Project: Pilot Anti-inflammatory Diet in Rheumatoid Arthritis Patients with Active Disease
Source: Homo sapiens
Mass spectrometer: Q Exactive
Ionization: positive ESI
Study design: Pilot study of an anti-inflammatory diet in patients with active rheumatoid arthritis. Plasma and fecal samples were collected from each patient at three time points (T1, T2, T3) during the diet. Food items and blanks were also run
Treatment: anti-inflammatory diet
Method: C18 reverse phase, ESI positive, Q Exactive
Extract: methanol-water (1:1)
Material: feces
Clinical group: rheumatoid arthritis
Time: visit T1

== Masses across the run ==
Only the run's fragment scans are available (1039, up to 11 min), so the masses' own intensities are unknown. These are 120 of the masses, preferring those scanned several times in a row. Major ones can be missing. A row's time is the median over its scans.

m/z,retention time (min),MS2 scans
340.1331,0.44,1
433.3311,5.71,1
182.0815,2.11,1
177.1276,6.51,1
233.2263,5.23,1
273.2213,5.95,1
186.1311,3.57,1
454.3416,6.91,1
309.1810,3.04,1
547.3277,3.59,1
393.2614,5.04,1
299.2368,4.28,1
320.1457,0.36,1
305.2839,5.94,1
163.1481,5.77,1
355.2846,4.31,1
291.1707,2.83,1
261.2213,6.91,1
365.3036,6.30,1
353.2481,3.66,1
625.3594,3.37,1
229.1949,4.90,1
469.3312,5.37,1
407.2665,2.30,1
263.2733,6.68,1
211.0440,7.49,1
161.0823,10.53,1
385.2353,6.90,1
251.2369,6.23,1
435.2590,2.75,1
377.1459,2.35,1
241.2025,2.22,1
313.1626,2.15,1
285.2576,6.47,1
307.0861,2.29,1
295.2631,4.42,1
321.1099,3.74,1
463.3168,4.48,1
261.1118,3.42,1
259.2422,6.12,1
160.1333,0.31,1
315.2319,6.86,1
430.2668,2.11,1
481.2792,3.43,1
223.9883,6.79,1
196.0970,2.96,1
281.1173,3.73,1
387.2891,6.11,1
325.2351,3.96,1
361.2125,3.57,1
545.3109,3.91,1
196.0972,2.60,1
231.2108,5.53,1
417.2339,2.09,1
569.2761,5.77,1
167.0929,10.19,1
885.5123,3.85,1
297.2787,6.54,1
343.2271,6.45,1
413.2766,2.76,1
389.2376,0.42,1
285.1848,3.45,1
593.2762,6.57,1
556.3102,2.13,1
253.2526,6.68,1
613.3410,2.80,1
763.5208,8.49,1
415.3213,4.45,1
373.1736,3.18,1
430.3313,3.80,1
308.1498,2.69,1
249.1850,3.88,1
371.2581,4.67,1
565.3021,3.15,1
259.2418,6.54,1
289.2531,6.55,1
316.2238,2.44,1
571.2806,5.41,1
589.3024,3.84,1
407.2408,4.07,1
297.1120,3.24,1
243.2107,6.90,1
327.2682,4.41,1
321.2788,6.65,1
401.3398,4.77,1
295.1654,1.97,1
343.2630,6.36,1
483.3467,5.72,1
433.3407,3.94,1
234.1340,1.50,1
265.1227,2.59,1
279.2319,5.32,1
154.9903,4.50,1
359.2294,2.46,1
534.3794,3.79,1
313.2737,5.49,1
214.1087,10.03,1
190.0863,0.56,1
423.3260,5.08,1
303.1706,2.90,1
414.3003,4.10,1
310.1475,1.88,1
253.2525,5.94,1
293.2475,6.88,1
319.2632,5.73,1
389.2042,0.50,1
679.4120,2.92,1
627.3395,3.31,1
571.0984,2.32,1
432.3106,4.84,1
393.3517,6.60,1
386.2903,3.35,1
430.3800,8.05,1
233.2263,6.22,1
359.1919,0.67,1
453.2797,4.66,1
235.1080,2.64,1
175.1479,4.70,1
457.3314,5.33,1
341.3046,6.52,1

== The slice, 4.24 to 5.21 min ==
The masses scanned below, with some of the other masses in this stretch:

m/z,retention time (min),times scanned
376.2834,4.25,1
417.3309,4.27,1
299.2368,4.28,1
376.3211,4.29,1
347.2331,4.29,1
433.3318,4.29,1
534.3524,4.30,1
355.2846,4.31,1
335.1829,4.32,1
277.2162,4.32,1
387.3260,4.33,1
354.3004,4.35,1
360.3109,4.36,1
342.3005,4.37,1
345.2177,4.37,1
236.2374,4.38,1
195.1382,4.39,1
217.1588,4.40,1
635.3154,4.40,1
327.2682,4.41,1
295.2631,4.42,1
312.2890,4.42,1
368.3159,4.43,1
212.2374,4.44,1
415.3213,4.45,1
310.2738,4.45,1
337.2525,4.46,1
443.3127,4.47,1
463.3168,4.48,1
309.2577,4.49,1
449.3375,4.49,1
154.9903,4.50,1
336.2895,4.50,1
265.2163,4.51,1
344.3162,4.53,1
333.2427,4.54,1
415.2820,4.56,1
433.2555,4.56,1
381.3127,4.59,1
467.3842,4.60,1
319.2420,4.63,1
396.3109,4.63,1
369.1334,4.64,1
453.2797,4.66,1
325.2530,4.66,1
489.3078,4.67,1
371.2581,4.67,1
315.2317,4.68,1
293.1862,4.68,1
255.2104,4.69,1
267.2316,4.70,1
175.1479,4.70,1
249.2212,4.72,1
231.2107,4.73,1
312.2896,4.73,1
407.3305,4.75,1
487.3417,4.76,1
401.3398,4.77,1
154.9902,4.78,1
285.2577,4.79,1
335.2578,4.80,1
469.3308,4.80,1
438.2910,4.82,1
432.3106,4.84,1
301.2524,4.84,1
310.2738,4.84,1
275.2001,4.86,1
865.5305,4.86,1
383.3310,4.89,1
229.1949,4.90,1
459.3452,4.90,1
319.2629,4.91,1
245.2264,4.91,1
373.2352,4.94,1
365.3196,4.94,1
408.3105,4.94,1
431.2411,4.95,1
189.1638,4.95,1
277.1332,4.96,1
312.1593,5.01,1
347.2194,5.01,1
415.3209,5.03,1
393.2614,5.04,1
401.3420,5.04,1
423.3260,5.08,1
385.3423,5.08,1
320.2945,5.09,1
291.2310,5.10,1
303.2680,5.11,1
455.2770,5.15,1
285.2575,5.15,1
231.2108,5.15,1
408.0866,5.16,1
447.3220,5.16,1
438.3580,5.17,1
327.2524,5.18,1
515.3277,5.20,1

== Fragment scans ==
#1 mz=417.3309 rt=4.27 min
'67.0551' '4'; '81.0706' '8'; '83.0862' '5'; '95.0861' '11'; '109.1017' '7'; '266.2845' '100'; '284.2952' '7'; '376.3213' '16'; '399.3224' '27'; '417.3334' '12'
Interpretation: Ion formula probably C22H45N2O5+. (p = 0.61).
Assigned peaks:
- m/z 417.3334 C22H45N2O5+ precursor
- m/z 399.3224 C22H43N2O4+ (loss of H2O)
- m/z 284.2952 C18H38NO+ (loss of C4H7NO4)
- m/z 266.2845 C18H36N+ (loss of C4H9NO5)
- m/z 109.1017 C8H13+
- m/z 95.0861 C7H11+
- m/z 83.0862 C6H11+
- m/z 81.0706 C6H9+
- m/z 67.0551 C5H7+

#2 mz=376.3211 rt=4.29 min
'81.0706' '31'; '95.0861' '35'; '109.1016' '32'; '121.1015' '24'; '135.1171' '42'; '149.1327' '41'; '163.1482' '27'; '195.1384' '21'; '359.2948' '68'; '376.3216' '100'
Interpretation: The ion is C24H42NO2+. (p = 1.00). Likely class: Steroids and steroid derivatives.
Assigned peaks:
- m/z 376.3216 C24H42NO2+ precursor
- m/z 359.2948 C24H39O2+ (loss of NH3)
- m/z 195.1384 C12H19O2+ (loss of C12H23N)
- m/z 163.1482 C12H19+
- m/z 149.1327 C11H17+
- m/z 135.1171 C10H15+
- m/z 121.1015 C9H13+
- m/z 109.1016 C8H13+
- m/z 95.0861 C7H11+
- m/z 81.0706 C6H9+

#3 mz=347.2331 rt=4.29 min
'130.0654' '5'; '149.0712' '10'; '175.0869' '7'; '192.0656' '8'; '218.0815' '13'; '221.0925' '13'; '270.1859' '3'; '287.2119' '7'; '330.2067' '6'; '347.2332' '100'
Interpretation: Ion C20H31N2O3+, likely [M+H]+ of C20H30N2O3; structure open. (p = 0.90).
Assigned peaks:
- m/z 347.2332 C20H31N2O3+ precursor
- m/z 330.2067 C20H28NO3+ (loss of NH3)
- m/z 287.2119 C18H27N2O+ (loss of C2H4O2)
- m/z 270.1859 C18H24NO+ (loss of C2H7NO2)
- m/z 221.0925 C11H13N2O3+ (loss of C9H18)
- m/z 218.0815 C12H12NO3+ (loss of C8H19N)
- m/z 192.0656 C10H10NO3+ (loss of C10H21N)
- m/z 175.0869 C10H11N2O+ (loss of C10H20O2)
- m/z 149.0712 C8H9N2O+ (loss of C12H22O2)
- m/z 130.0654 C9H8N+

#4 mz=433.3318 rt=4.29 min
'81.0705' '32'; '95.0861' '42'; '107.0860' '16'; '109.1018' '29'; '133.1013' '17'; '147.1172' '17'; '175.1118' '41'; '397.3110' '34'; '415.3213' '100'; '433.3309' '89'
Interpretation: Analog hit: Deoxycholic acid | CC(CCC(=O)O)C1CCC2C3CCC4CC(O)CCC4(C)C3CC(O)C12C | [M+H-H2O]+ | delta +58.0419 | +C3H6O. Ion formula C27H45O4+. The formula is firmer than the structure.
Assigned peaks:
- m/z 433.3309 C27H45O4+ precursor
- m/z 415.3213 C27H43O3+ (loss of H2O)
- m/z 397.3110 C27H41O2+ (loss of 2 H2O)
- m/z 147.1172 C11H15+
- m/z 133.1013 C10H13+
- m/z 109.1018 C8H13+
- m/z 107.0860 C8H11+
- m/z 95.0861 C7H11+
- m/z 81.0705 C6H9+

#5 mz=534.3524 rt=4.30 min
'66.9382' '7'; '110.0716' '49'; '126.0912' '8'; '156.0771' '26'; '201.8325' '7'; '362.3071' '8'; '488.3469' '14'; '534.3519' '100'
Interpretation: Precursor loses CH2O2 to 488.3469. Fragments with one fitting formula: 156.0771 C6H10N3O2+, 110.0716 C5H8N3+. Formula: undetermined. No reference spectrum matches.

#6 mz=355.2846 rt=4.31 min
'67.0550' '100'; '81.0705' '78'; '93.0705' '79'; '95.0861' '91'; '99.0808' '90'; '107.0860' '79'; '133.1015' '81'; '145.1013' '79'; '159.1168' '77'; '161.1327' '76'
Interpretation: Ion C21H39O4+, likely [M+H]+ of C21H38O4; structure open. (p = 0.82).
Assigned peaks:
- m/z 161.1327 C12H17+
- m/z 159.1168 C12H15+
- m/z 145.1013 C11H13+
- m/z 133.1015 C10H13+
- m/z 107.0860 C8H11+
- m/z 99.0808 C6H11O+
- m/z 95.0861 C7H11+
- m/z 93.0705 C7H9+
- m/z 81.0705 C6H9+
- m/z 67.0550 C5H7+

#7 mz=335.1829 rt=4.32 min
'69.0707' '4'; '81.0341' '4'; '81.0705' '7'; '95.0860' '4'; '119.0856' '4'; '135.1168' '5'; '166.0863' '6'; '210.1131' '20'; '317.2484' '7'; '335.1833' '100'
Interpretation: Ion formula probably C17H28NaO5+. This spectrum alone may not be enough to confirm it. (p = 0.69).
Assigned peaks:
- m/z 335.1833 C17H28NaO5+ precursor
- m/z 135.1168 C10H15+
- m/z 119.0856 C9H11+
- m/z 95.0860 C7H11+
- m/z 81.0705 C6H9+
- m/z 81.0341 C5H5O+
- m/z 69.0707 C5H9+
Structure candidates for C17H28O5 [M+Na]+, most likely first:
- Arteether, CCOC1OC2OC3(C)CCC4C(C)CCC(C1C)C24OO3 0.06
- C=CCC1(C)C2OC(C)(C)OC2OC1(C)C1COC(C)(C)O1 0.04
- none of these 0.90

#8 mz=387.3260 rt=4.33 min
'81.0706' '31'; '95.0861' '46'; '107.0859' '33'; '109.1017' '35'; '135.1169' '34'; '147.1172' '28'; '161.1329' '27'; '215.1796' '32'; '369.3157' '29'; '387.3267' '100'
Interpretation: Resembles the [M+H-H2O]+ spectrum of 24(S)-hydroxycholesterol (CC(C)C(O)CCC(C)C1CCC2C3CC=C4CC(O)CCC4(C)C3CCC12C, m/z 385.3465); the precursor differs by +O -CH2. That gives C26H43O2+. The formula is firmer than the structure.
Assigned peaks:
- m/z 387.3267 C26H43O2+ precursor
- m/z 369.3157 C26H41O+ (loss of H2O)
- m/z 215.1796 C16H23+ (loss of C10H20O2)
- m/z 161.1329 C12H17+
- m/z 147.1172 C11H15+
- m/z 135.1169 C10H15+
- m/z 109.1017 C8H13+
- m/z 107.0859 C8H11+
- m/z 95.0861 C7H11+
- m/z 81.0706 C6H9+

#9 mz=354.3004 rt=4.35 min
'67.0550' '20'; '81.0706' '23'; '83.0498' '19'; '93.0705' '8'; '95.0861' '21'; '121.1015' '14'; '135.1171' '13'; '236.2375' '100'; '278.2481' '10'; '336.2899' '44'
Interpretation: Ion C21H40NO3+, likely [M+H]+ of C21H39NO3; structure open. (p = 0.90).
Assigned peaks:
- m/z 336.2899 C21H38NO2+ (loss of H2O)
- m/z 278.2481 C18H32NO+ (loss of C3H8O2)
- m/z 236.2375 C16H30N+ (loss of C5H10O3)
- m/z 135.1171 C10H15+
- m/z 121.1015 C9H13+
- m/z 95.0861 C7H11+
- m/z 93.0705 C7H9+
- m/z 83.0498 C5H7O+
- m/z 81.0706 C6H9+
- m/z 67.0550 C5H7+

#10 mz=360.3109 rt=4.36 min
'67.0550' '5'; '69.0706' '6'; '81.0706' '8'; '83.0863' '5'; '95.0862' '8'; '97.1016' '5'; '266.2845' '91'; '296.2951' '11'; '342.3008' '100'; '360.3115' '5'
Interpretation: Ion C20H42NO4+, likely [M+H]+ of C20H41NO4; structure open. (p = 0.99).
Assigned peaks:
- m/z 360.3115 C20H42NO4+ precursor
- m/z 342.3008 C20H40NO3+ (loss of H2O)
- m/z 296.2951 C19H38NO+ (loss of CH2O2 + H2O)
- m/z 266.2845 C18H36N+ (loss of C2H6O4)
- m/z 97.1016 C7H13+
- m/z 95.0862 C7H11+
- m/z 83.0863 C6H11+
- m/z 81.0706 C6H9+
- m/z 69.0706 C5H9+
- m/z 67.0550 C5H7+

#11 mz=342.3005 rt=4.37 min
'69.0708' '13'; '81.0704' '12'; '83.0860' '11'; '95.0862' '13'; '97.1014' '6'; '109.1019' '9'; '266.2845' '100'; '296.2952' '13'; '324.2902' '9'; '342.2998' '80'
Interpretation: Comes out with scan 10, and together they fit one molecule, C20H41NO4, as [M+H]+ there and [M+H-H2O]+ here. The ion is then C20H40NO3+.
Assigned peaks:
- m/z 342.2998 C20H40NO3+ precursor
- m/z 324.2902 C20H38NO2+ (loss of H2O)
- m/z 296.2952 C19H38NO+ (loss of CH2O2)
- m/z 266.2845 C18H36N+ (loss of C2H4O3)
- m/z 109.1019 C8H13+
- m/z 97.1014 C7H13+
- m/z 95.0862 C7H11+
- m/z 83.0860 C6H11+
- m/z 81.0704 C6H9+
- m/z 69.0708 C5H9+

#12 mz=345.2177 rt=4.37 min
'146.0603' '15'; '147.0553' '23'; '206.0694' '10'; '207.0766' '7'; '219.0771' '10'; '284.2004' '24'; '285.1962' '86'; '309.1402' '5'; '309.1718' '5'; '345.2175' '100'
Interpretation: Ion C20H29N2O3+, likely [M+H]+ of C20H28N2O3; structure open. (p = 0.82).
Assigned peaks:
- m/z 345.2175 C20H29N2O3+ precursor
- m/z 285.1962 C18H25N2O+ (loss of C2H4O2)
- m/z 219.0771 C11H11N2O3+ (loss of C9H18)
- m/z 207.0766 C10H11N2O3+ (loss of C10H18)
- m/z 206.0694 C10H10N2O3+•
- m/z 147.0553 C8H7N2O+ (loss of C12H22O2)
- m/z 146.0603 C9H8NO+ (loss of C11H21NO2)

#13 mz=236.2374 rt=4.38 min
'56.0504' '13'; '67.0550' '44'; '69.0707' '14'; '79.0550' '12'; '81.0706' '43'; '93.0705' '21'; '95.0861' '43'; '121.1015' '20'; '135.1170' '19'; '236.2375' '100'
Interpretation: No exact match. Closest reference: FA 16:1 ([M+H-H2O]+ 237.2213), shifted by -0.9840 (+HN -O). That gives C16H30N+. Likely change: O replaced by NH (such as acid to amide). The formula is firmer than the structure.
Assigned peaks:
- m/z 236.2375 C16H30N+ precursor
- m/z 135.1170 C10H15+ (loss of C6H15N)
- m/z 121.1015 C9H13+ (loss of C7H17N)
- m/z 95.0861 C7H11+ (loss of C9H19N)
- m/z 93.0705 C7H9+ (loss of C9H21N)
- m/z 81.0706 C6H9+ (loss of C10H21N)
- m/z 79.0550 C6H7+ (loss of C10H23N)
- m/z 69.0707 C5H9+ (loss of C11H21N)
- m/z 67.0550 C5H7+ (loss of C11H23N)
- m/z 56.0504 C3H6N+ (loss of C13H24)

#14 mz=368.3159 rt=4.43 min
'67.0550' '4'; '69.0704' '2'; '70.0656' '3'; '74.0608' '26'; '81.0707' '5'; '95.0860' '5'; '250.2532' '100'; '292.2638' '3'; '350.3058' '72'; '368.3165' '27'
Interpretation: The ion is C22H42NO3+. (p = 0.98).
Assigned peaks:
- m/z 368.3165 C22H42NO3+ precursor
- m/z 350.3058 C22H40NO2+ (loss of H2O)
- m/z 250.2532 C17H32N+ (loss of C5H10O3)
- m/z 95.0860 C7H11+
- m/z 81.0707 C6H9+
- m/z 74.0608 C3H8NO+
- m/z 67.0550 C5H7+

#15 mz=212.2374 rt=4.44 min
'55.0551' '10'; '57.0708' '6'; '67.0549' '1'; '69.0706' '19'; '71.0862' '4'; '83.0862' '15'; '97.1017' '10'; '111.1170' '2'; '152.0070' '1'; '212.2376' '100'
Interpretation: The ion is C14H30N+. (p = 1.00).
Assigned peaks:
- m/z 212.2376 C14H30N+ precursor
- m/z 111.1170 C8H15+ (loss of C6H15N)
- m/z 97.1017 C7H13+ (loss of C7H17N)
- m/z 83.0862 C6H11+ (loss of C8H19N)
- m/z 71.0862 C5H11+ (loss of C9H19N)
- m/z 69.0706 C5H9+ (loss of C9H21N)
- m/z 67.0549 C5H7+
- m/z 57.0708 C4H9+ (loss of C10H21N)
- m/z 55.0551 C4H7+ (loss of C10H23N)

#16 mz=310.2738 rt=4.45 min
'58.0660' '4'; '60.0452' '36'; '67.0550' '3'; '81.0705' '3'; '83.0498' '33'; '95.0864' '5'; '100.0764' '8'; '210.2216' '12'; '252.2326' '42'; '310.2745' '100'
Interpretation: The ion is C19H36NO2+. (p = 0.96).
Assigned peaks:
- m/z 310.2745 C19H36NO2+ precursor
- m/z 252.2326 C16H30NO+ (loss of C3H6O)
- m/z 210.2216 C14H28N+ (loss of C5H8O2)
- m/z 100.0764 C5H10NO+
- m/z 95.0864 C7H11+
- m/z 83.0498 C5H7O+
- m/z 81.0705 C6H9+
- m/z 67.0550 C5H7+
- m/z 60.0452 C2H6NO+
- m/z 58.0660 C3H8N+

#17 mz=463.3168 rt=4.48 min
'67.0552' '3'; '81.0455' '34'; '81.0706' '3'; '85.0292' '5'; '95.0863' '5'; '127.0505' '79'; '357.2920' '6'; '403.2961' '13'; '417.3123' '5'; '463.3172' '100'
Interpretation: Ion formula probably C29H44NaO3+. Another ion of the same compound would help confirm this.

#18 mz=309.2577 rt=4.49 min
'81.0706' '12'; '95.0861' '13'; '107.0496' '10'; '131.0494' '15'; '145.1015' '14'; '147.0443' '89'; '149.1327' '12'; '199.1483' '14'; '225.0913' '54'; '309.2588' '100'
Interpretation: Ion formula probably C23H33+. This scan alone may not settle the call.

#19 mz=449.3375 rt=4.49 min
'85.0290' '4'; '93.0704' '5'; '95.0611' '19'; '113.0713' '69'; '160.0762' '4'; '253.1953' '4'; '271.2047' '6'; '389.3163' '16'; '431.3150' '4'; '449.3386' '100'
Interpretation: Ion formula probably C26H45N2O4+. (p = 0.73).
Assigned peaks:
- m/z 449.3386 C26H45N2O4+ precursor
- m/z 389.3163 C24H41N2O2+ (loss of C2H4O2)
- m/z 160.0762 C10H10NO+
- m/z 113.0713 C5H9N2O+
- m/z 95.0611 C5H7N2+
- m/z 93.0704 C7H9+
- m/z 85.0290 C4H5O2+

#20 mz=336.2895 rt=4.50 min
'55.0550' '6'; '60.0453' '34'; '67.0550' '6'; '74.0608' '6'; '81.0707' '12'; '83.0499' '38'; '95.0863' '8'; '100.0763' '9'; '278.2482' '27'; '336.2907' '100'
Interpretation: The ion is C21H38NO2+. (p = 0.99).
Assigned peaks:
- m/z 336.2907 C21H38NO2+ precursor
- m/z 278.2482 C18H32NO+ (loss of C3H6O)
- m/z 100.0763 C5H10NO+
- m/z 95.0863 C7H11+
- m/z 83.0499 C5H7O+
- m/z 81.0707 C6H9+
- m/z 74.0608 C3H8NO+
- m/z 67.0550 C5H7+
- m/z 60.0453 C2H6NO+
- m/z 55.0550 C4H7+

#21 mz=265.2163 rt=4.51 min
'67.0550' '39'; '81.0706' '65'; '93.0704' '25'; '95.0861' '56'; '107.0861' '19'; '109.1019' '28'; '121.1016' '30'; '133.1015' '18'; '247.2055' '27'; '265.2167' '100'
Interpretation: The ion is C17H29O2+. (p = 1.00). Likely class: Fatty Acyls.
Assigned peaks:
- m/z 265.2167 C17H29O2+ precursor
- m/z 247.2055 C17H27O+ (loss of H2O)
- m/z 133.1015 C10H13+ (loss of C7H16O2)
- m/z 121.1016 C9H13+ (loss of C8H16O2)
- m/z 109.1019 C8H13+ (loss of C9H16O2)
- m/z 107.0861 C8H11+ (loss of C9H18O2)
- m/z 95.0861 C7H11+ (loss of C10H18O2)
- m/z 93.0704 C7H9+ (loss of C10H20O2)
- m/z 81.0706 C6H9+ (loss of C11H20O2)
- m/z 67.0550 C5H7+ (loss of C12H22O2)

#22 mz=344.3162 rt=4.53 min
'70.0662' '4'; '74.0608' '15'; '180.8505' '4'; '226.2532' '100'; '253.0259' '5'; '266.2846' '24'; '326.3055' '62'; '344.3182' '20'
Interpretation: A weak lead: Cer 20:0;O2, C20H41NO3, [M+H]+. (p = 0.56).
Assigned peaks:
- m/z 344.3182 C20H42NO3+ precursor
- m/z 326.3055 C20H40NO2+ (loss of H2O)
- m/z 266.2846 C18H36N+ (loss of C2H6O3)
- m/z 226.2532 C15H32N+ (loss of C5H10O3)
- m/z 74.0608 C3H8NO+

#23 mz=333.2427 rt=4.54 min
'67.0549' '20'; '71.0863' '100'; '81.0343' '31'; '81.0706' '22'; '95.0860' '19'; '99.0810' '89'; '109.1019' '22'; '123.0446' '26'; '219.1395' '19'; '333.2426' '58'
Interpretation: The ion is C21H33O3+. (p = 0.98).
Assigned peaks:
- m/z 333.2426 C21H33O3+ precursor
- m/z 219.1395 C14H19O2+ (loss of C7H14O)
- m/z 123.0446 C7H7O2+
- m/z 109.1019 C8H13+
- m/z 99.0810 C6H11O+
- m/z 95.0860 C7H11+
- m/z 81.0706 C6H9+
- m/z 81.0343 C5H5O+
- m/z 71.0863 C5H11+
- m/z 67.0549 C5H7+

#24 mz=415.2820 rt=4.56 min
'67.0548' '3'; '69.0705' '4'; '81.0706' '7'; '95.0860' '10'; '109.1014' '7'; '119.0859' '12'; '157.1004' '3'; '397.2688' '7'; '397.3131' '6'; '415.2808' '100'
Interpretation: Ion formula probably C24H40NaO4+. (p = 0.87).
Assigned peaks:
- m/z 415.2808 C24H40NaO4+ precursor
- m/z 119.0859 C9H11+
- m/z 109.1014 C8H13+
- m/z 95.0860 C7H11+
- m/z 81.0706 C6H9+
- m/z 69.0705 C5H9+
- m/z 67.0548 C5H7+

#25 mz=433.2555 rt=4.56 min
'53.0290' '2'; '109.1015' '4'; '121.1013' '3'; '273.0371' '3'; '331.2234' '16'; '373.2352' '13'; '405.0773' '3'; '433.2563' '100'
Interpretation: The ion is C23H38NaO6+. This scan alone may not settle the call.

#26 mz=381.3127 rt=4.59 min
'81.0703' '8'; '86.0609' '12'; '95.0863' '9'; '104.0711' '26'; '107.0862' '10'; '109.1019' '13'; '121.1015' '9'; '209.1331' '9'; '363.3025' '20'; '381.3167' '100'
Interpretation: Precursor loses H2O to 363.3025. Ranked ion formulas (unconfirmed): C22H41N2O3+ 0.69. If right, neutral C22H40N2O3, [M+H]+. Under C22H41N2O3+: peaks explained: 363.3025 C22H39N2O2+, 209.1331 C16H17+, 121.1015 C9H13+, 109.1019 C8H13+, 107.0862 C8H11+, 104.0711 C4H10NO2+, 95.0863 C7H11+, 86.0609 C4H8NO+, 81.0703 C6H9+. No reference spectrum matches.

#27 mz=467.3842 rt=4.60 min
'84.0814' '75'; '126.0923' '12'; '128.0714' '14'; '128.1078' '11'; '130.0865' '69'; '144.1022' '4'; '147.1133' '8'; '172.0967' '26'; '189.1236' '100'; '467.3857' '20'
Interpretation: Ion C27H51N2O4+, likely [M+H]+ of C27H50N2O4; structure open. (p = 0.90).
Assigned peaks:
- m/z 467.3857 C27H51N2O4+ precursor
- m/z 189.1236 C8H17N2O3+
- m/z 172.0967 C8H14NO3+
- m/z 147.1133 C6H15N2O2+
- m/z 130.0865 C6H12NO2+
- m/z 128.1078 C7H14NO+
- m/z 128.0714 C6H10NO2+
- m/z 126.0923 C7H12NO+
- m/z 84.0814 C5H10N+

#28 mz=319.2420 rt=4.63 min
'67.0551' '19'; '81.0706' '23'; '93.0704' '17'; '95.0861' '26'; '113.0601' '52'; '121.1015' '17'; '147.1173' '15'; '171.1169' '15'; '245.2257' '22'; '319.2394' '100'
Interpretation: Fragments with one fitting formula: 171.1169 C13H15+, 147.1173 C11H15+, 121.1015 C9H13+, 113.0601 C6H9O2+, 95.0861 C7H11+, 93.0704 C7H9+, 81.0706 C6H9+, 67.0551 C5H7+. Formula: undetermined. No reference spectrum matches.

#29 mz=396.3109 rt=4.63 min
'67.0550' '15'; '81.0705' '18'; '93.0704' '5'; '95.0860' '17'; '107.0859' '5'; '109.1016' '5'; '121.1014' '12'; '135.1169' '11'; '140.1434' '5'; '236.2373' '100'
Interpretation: The ion is C23H42NO4+. (p = 0.94). Likely class: Fatty Acyls.
Assigned peaks:
- m/z 236.2373 C16H30N+ (loss of C7H12O4)
- m/z 140.1434 C9H18N+
- m/z 135.1169 C10H15+
- m/z 121.1014 C9H13+
- m/z 109.1016 C8H13+
- m/z 107.0859 C8H11+
- m/z 95.0860 C7H11+
- m/z 93.0704 C7H9+
- m/z 81.0705 C6H9+
- m/z 67.0550 C5H7+

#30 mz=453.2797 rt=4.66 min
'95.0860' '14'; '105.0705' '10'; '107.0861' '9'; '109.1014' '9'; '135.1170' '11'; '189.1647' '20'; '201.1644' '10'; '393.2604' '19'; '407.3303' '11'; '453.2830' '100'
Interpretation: Ion C23H42NaO7+, likely [M+Na]+ of C23H42O7; structure open. (p = 0.92).
Assigned peaks:
- m/z 453.2830 C23H42NaO7+ precursor
- m/z 201.1644 C15H21+
- m/z 189.1647 C14H21+
- m/z 135.1170 C10H15+
- m/z 109.1014 C8H13+
- m/z 107.0861 C8H11+
- m/z 105.0705 C8H9+
- m/z 95.0860 C7H11+

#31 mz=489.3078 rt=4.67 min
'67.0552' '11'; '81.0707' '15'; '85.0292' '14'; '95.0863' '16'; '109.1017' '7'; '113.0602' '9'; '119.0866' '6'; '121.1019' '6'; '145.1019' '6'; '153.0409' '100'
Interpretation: Ion formula probably C26H41N4O5+. (p = 0.53).
Assigned peaks:
- m/z 153.0409 C5H5N4O2+
- m/z 145.1019 C11H13+
- m/z 121.1019 C9H13+
- m/z 119.0866 C9H11+
- m/z 113.0602 C6H9O2+
- m/z 109.1017 C8H13+
- m/z 95.0863 C7H11+
- m/z 85.0292 C4H5O2+
- m/z 81.0707 C6H9+
- m/z 67.0552 C5H7+

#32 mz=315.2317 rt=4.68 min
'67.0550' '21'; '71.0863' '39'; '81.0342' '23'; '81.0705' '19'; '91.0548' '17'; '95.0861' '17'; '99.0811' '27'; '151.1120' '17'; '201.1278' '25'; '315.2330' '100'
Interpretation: The ion is C21H31O2+. (p = 0.98).
Assigned peaks:
- m/z 315.2330 C21H31O2+ precursor
- m/z 201.1278 C14H17O+ (loss of C7H14O)
- m/z 151.1120 C10H15O+ (loss of C11H16O)
- m/z 99.0811 C6H11O+
- m/z 95.0861 C7H11+
- m/z 91.0548 C7H7+
- m/z 81.0705 C6H9+
- m/z 81.0342 C5H5O+
- m/z 71.0863 C5H11+
- m/z 67.0550 C5H7+

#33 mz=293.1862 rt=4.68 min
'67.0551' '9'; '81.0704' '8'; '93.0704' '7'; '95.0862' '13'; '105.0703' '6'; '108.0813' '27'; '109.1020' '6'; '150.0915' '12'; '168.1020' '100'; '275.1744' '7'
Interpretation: Ion formula probably C16H25N2O3+. This scan alone may not settle the call. (p = 0.87).
Assigned peaks:
- m/z 168.1020 C9H14NO2+ (loss of C7H11NO)
- m/z 150.0915 C9H12NO+ (loss of C7H13NO2)
- m/z 109.1020 C8H13+ (loss of C8H12N2O3)
- m/z 108.0813 C7H10N+ (loss of C9H15NO3)
- m/z 105.0703 C8H9+ (loss of C8H16N2O3)
- m/z 95.0862 C7H11+ (loss of C9H14N2O3)
- m/z 93.0704 C7H9+
- m/z 81.0704 C6H9+
- m/z 67.0551 C5H7+

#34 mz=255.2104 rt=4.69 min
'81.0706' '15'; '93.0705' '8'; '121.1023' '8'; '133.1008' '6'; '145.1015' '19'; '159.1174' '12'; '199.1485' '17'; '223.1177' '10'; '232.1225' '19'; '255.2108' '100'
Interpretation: Ion formula probably C19H27+. This scan alone may not settle the call. (p = 0.75).
Assigned peaks:
- m/z 255.2108 C19H27+ precursor
- m/z 199.1485 C15H19+ (loss of C4H8)
- m/z 159.1174 C12H15+ (loss of C7H12)
- m/z 145.1015 C11H13+ (loss of C8H14)
- m/z 133.1008 C10H13+ (loss of C9H14)
- m/z 121.1023 C9H13+ (loss of C10H14)
- m/z 93.0705 C7H9+ (loss of C12H18)
- m/z 81.0706 C6H9+ (loss of C13H18)

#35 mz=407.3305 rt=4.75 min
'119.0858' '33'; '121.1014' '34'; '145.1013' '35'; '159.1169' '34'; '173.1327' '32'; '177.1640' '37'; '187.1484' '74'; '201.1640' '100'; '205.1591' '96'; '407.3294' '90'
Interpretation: Ranked ion formulas (unconfirmed): C29H43O+ 0.86. Under C29H43O+: assigned product ions: 205.1591 C14H21O+, 201.1640 C15H21+, 187.1484 C14H19+, 177.1640 C13H21+, 173.1327 C13H17+, 159.1169 C12H15+, 145.1013 C11H13+, 121.1014 C9H13+, 119.0858 C9H11+. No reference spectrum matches.

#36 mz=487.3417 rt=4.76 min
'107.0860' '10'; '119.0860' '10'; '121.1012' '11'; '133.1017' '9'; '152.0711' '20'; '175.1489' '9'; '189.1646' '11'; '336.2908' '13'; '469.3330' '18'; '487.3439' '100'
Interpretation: Ion C30H47O5+, likely [M+H]+ of C30H46O5; structure open. (p = 0.93).
Assigned peaks:
- m/z 487.3439 C30H47O5+ precursor
- m/z 469.3330 C30H45O4+ (loss of H2O)
- m/z 189.1646 C14H21+
- m/z 175.1489 C13H19+
- m/z 133.1017 C10H13+
- m/z 121.1012 C9H13+
- m/z 119.0860 C9H11+
- m/z 107.0860 C8H11+
Structure candidates for C30H46O5 [M+H]+, most likely first:
- 24-Hydroxyglycyrrhetic acid, CC1(C(=O)O)CCC2(C)CCC3(C)C(=CC(=O)C4C5(C)CCC(O)C(C)(CO)C5CCC43C)C2C1 0.22
- CC1(C(=O)O)CCC2(C)CCC3(C)C(=CC(=O)C4C5(C)CC(O)C(O)C(C)(C)C5CCC43C)C2C1 0.10
- CC1(C(=O)O)CCC2(C)CCC3(C)C(=CC(=O)C4C5(C)CCC(O)(O)C(C)(C)C5CCC43C)C2C1 0.09
- 18alpha-Hydroxyglycyrrhetic acid, CC1(C(=O)O)CCC2(C)CCC3(C)C(=CC(=O)C4C5(C)CCC(O)C(C)(C)C5CCC43C)C2(O)C1 0.07
- CC1(C(=O)O)CCC2(C)CCC3(C)C(=CC(=O)C4C5(C)CCC(O)C(C)(C)C5C(O)CC43C)C2C1 0.06
- none of these 0.46

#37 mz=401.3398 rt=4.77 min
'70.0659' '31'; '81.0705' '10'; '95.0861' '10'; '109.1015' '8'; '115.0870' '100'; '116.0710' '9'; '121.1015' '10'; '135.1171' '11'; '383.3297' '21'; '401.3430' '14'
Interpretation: Ion formula probably C22H45N2O4+. (p = 0.52).
Assigned peaks:
- m/z 401.3430 C22H45N2O4+ precursor
- m/z 135.1171 C10H15+
- m/z 121.1015 C9H13+
- m/z 116.0710 C5H10NO2+
- m/z 115.0870 C5H11N2O+
- m/z 109.1015 C8H13+
- m/z 95.0861 C7H11+
- m/z 81.0705 C6H9+
- m/z 70.0659 C4H8N+
Structure candidates for C22H44N2O4 [M+H]+, most likely first:
- CCCCCCCCCCCCCCC(O)CC(=O)NC(CCCN)C(=O)O 0.48
- none of these 0.52

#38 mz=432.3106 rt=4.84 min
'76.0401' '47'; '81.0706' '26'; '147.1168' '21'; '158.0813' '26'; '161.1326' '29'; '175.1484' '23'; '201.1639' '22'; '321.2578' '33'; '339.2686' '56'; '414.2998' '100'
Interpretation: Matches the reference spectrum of Glycoursodeoxycholic acid. Formula C26H43NO5, ion [M+H-H2O]+, structure C(=O)(CCC(C)C1CCC2C3C(O)CC4CC(O)CCC4(C)C3CCC12C)NCC(=O)O. Class: Lipids and lipid-like molecules / Steroids and steroid derivatives.
Assigned peaks:
- m/z 414.2998 C26H40NO3+ (loss of H2O)
- m/z 339.2686 C24H35O+ (loss of C2H7NO3)
- m/z 321.2578 C24H33+
- m/z 201.1639 C15H21+
- m/z 175.1484 C13H19+
- m/z 161.1326 C12H17+
- m/z 158.0813 C7H12NO3+ from *C(C)CCC(=O)NCC(=O)O
- m/z 147.1168 C11H15+
- m/z 81.0706 C6H9+
- m/z 76.0401 C2H6NO2+

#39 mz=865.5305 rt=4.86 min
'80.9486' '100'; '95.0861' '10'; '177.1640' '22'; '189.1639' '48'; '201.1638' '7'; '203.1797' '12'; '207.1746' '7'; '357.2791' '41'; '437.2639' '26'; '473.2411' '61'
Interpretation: Fragments with one fitting formula: 95.0861 C7H11+. Formula: undetermined. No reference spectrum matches.

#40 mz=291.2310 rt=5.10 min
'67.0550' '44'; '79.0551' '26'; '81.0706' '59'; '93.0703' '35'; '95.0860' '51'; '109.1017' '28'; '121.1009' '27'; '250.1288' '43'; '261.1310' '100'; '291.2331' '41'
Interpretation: Ion formula probably C19H31O2+. Another ion of the same compound would help confirm this. (p = 0.65).
Assigned peaks:
- m/z 291.2331 C19H31O2+ precursor
- m/z 121.1009 C9H13+ (loss of C10H18O2)
- m/z 109.1017 C8H13+ (loss of C11H18O2)
- m/z 95.0860 C7H11+ (loss of C12H20O2)
- m/z 93.0703 C7H9+ (loss of C12H22O2)
- m/z 81.0706 C6H9+
- m/z 79.0551 C6H7+
- m/z 67.0550 C5H7+

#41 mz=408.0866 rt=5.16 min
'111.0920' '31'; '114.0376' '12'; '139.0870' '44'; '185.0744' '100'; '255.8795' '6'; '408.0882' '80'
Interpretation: Ion formula probably C18H22N3O2S3+. (p = 0.69).
Assigned peaks:
- m/z 408.0882 C18H22N3O2S3+ precursor
- m/z 185.0744 C8H13N2OS+
- m/z 139.0870 C7H11N2O+
- m/z 114.0376 C5H8NS+
- m/z 111.0920 C6H11N2+
Structure candidates for C18H21N3O2S3 [M+H]+, most likely first:
- CN1C2SCC1(C)C(=O)N1C2CSC1C1CSC(c2ccccc2O)=N1 (in silico) 0.17
- none of these 0.83

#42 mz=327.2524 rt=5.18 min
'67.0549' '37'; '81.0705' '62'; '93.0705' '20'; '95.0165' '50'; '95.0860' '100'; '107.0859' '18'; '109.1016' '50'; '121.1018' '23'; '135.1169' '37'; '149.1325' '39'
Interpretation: Ion C19H35O4+, likely [M+H]+ of C19H34O4; structure open. (p = 0.77). Likely class: Fatty Acyls.
Assigned peaks:
- m/z 149.1325 C11H17+ (loss of C8H18O4)
- m/z 135.1169 C10H15+ (loss of C9H20O4)
- m/z 121.1018 C9H13+
- m/z 109.1016 C8H13+
- m/z 107.0859 C8H11+
- m/z 95.0860 C7H11+
- m/z 93.0705 C7H9+
- m/z 81.0705 C6H9+
- m/z 67.0549 C5H7+

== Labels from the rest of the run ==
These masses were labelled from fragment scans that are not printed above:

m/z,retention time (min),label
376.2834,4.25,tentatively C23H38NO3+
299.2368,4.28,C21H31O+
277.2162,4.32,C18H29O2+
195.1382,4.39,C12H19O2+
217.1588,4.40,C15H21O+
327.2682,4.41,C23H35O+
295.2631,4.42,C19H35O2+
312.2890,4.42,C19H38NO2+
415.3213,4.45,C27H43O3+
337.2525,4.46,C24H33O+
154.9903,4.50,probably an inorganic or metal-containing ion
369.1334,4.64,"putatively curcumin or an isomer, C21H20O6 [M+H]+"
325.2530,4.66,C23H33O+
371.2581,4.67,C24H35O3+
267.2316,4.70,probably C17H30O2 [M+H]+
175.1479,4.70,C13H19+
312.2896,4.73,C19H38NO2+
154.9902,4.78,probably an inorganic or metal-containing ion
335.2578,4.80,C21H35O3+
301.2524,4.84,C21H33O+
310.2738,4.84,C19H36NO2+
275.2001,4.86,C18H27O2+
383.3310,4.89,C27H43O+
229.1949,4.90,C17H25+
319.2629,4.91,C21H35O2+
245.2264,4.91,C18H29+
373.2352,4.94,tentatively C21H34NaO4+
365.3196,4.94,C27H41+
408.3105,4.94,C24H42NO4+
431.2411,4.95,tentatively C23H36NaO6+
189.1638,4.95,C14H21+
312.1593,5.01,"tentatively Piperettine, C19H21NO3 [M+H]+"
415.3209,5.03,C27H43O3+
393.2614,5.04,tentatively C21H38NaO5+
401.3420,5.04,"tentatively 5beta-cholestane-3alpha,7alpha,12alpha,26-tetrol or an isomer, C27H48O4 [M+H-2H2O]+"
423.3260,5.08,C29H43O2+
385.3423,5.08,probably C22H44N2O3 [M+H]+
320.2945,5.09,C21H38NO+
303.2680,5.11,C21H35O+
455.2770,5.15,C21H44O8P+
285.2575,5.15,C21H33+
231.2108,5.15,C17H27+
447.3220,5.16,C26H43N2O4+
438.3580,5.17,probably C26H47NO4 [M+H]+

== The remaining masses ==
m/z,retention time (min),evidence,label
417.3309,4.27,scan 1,tentatively C22H45N2O5+
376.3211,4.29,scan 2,C24H42NO2+
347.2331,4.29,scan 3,probably C20H30N2O3 [M+H]+
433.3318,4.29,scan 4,C27H45O4+
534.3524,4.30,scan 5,unlabelled
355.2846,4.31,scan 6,probably C21H38O4 [M+H]+
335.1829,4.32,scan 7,tentatively C17H28NaO5+
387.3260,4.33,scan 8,C26H43O2+
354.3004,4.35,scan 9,probably C21H39NO3 [M+H]+
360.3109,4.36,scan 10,probably C20H41NO4 [M+H]+
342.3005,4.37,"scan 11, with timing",probably [M+H-H2O]+ of the molecule that gives 360.3109 (C20H41NO4)
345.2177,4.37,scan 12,probably C20H28N2O3 [M+H]+
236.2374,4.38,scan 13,C16H30N+
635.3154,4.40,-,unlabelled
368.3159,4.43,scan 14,C22H42NO3+
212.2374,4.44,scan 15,C14H30N+
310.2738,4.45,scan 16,C19H36NO2+
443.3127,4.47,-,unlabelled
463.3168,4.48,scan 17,tentatively C29H44NaO3+
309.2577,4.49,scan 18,tentatively C23H33+
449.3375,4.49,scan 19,tentatively C26H45N2O4+
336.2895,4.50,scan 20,C21H38NO2+
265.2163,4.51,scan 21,C17H29O2+
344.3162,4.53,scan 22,"tentatively Cer 20:0;O2, C20H41NO3 [M+H]+"
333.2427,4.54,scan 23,C21H33O3+
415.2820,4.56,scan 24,tentatively C24H40NaO4+
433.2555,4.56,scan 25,probably C23H38NaO6+
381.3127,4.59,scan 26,unlabelled
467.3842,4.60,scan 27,probably C27H50N2O4 [M+H]+
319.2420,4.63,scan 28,unlabelled
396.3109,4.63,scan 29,C23H42NO4+
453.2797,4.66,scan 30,probably C23H42O7 [M+Na]+
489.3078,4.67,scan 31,tentatively C26H41N4O5+
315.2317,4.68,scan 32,C21H31O2+
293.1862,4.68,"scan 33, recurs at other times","tentatively C16H25N2O3+ (perhaps background, or a peak's tail)"
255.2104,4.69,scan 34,tentatively C19H27+
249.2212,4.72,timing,probably [M+H-H2O]+ of the molecule that gives 267.2316 (C17H30O2)
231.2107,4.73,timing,probably [M+H-2H2O]+ of the molecule that gives 267.2316 (C17H30O2)
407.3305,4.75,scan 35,unlabelled
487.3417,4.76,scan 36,probably C30H46O5 [M+H]+
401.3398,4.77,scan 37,tentatively C22H45N2O4+
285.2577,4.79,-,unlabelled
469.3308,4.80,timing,probably [M+H-H2O]+ of the molecule that gives 487.3417 (C30H46O5)
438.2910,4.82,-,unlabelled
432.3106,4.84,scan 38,"putatively Glycoursodeoxycholic acid, C26H43NO5 [M+H-H2O]+"
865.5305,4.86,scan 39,unlabelled
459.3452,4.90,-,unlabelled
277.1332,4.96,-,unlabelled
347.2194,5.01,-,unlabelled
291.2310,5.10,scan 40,tentatively C19H31O2+
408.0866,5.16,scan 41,tentatively C18H22N3O2S3+
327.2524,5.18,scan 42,probably C19H34O4 [M+H]+
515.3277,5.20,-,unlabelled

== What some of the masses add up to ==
- At 4.36 min, 2 masses probably come from one molecule, C20H41NO4: 360.3109 [M+H]+ and 342.3005 [M+H-H2O]+.
- At 4.70 min, 3 masses probably come from one molecule, C17H30O2: 267.2316 [M+H]+, 249.2212 [M+H-H2O]+ and 231.2107 [M+H-2H2O]+.
- At 4.76 min, 2 masses probably come from one molecule, C30H46O5: 487.3417 [M+H]+ and 469.3308 [M+H-H2O]+.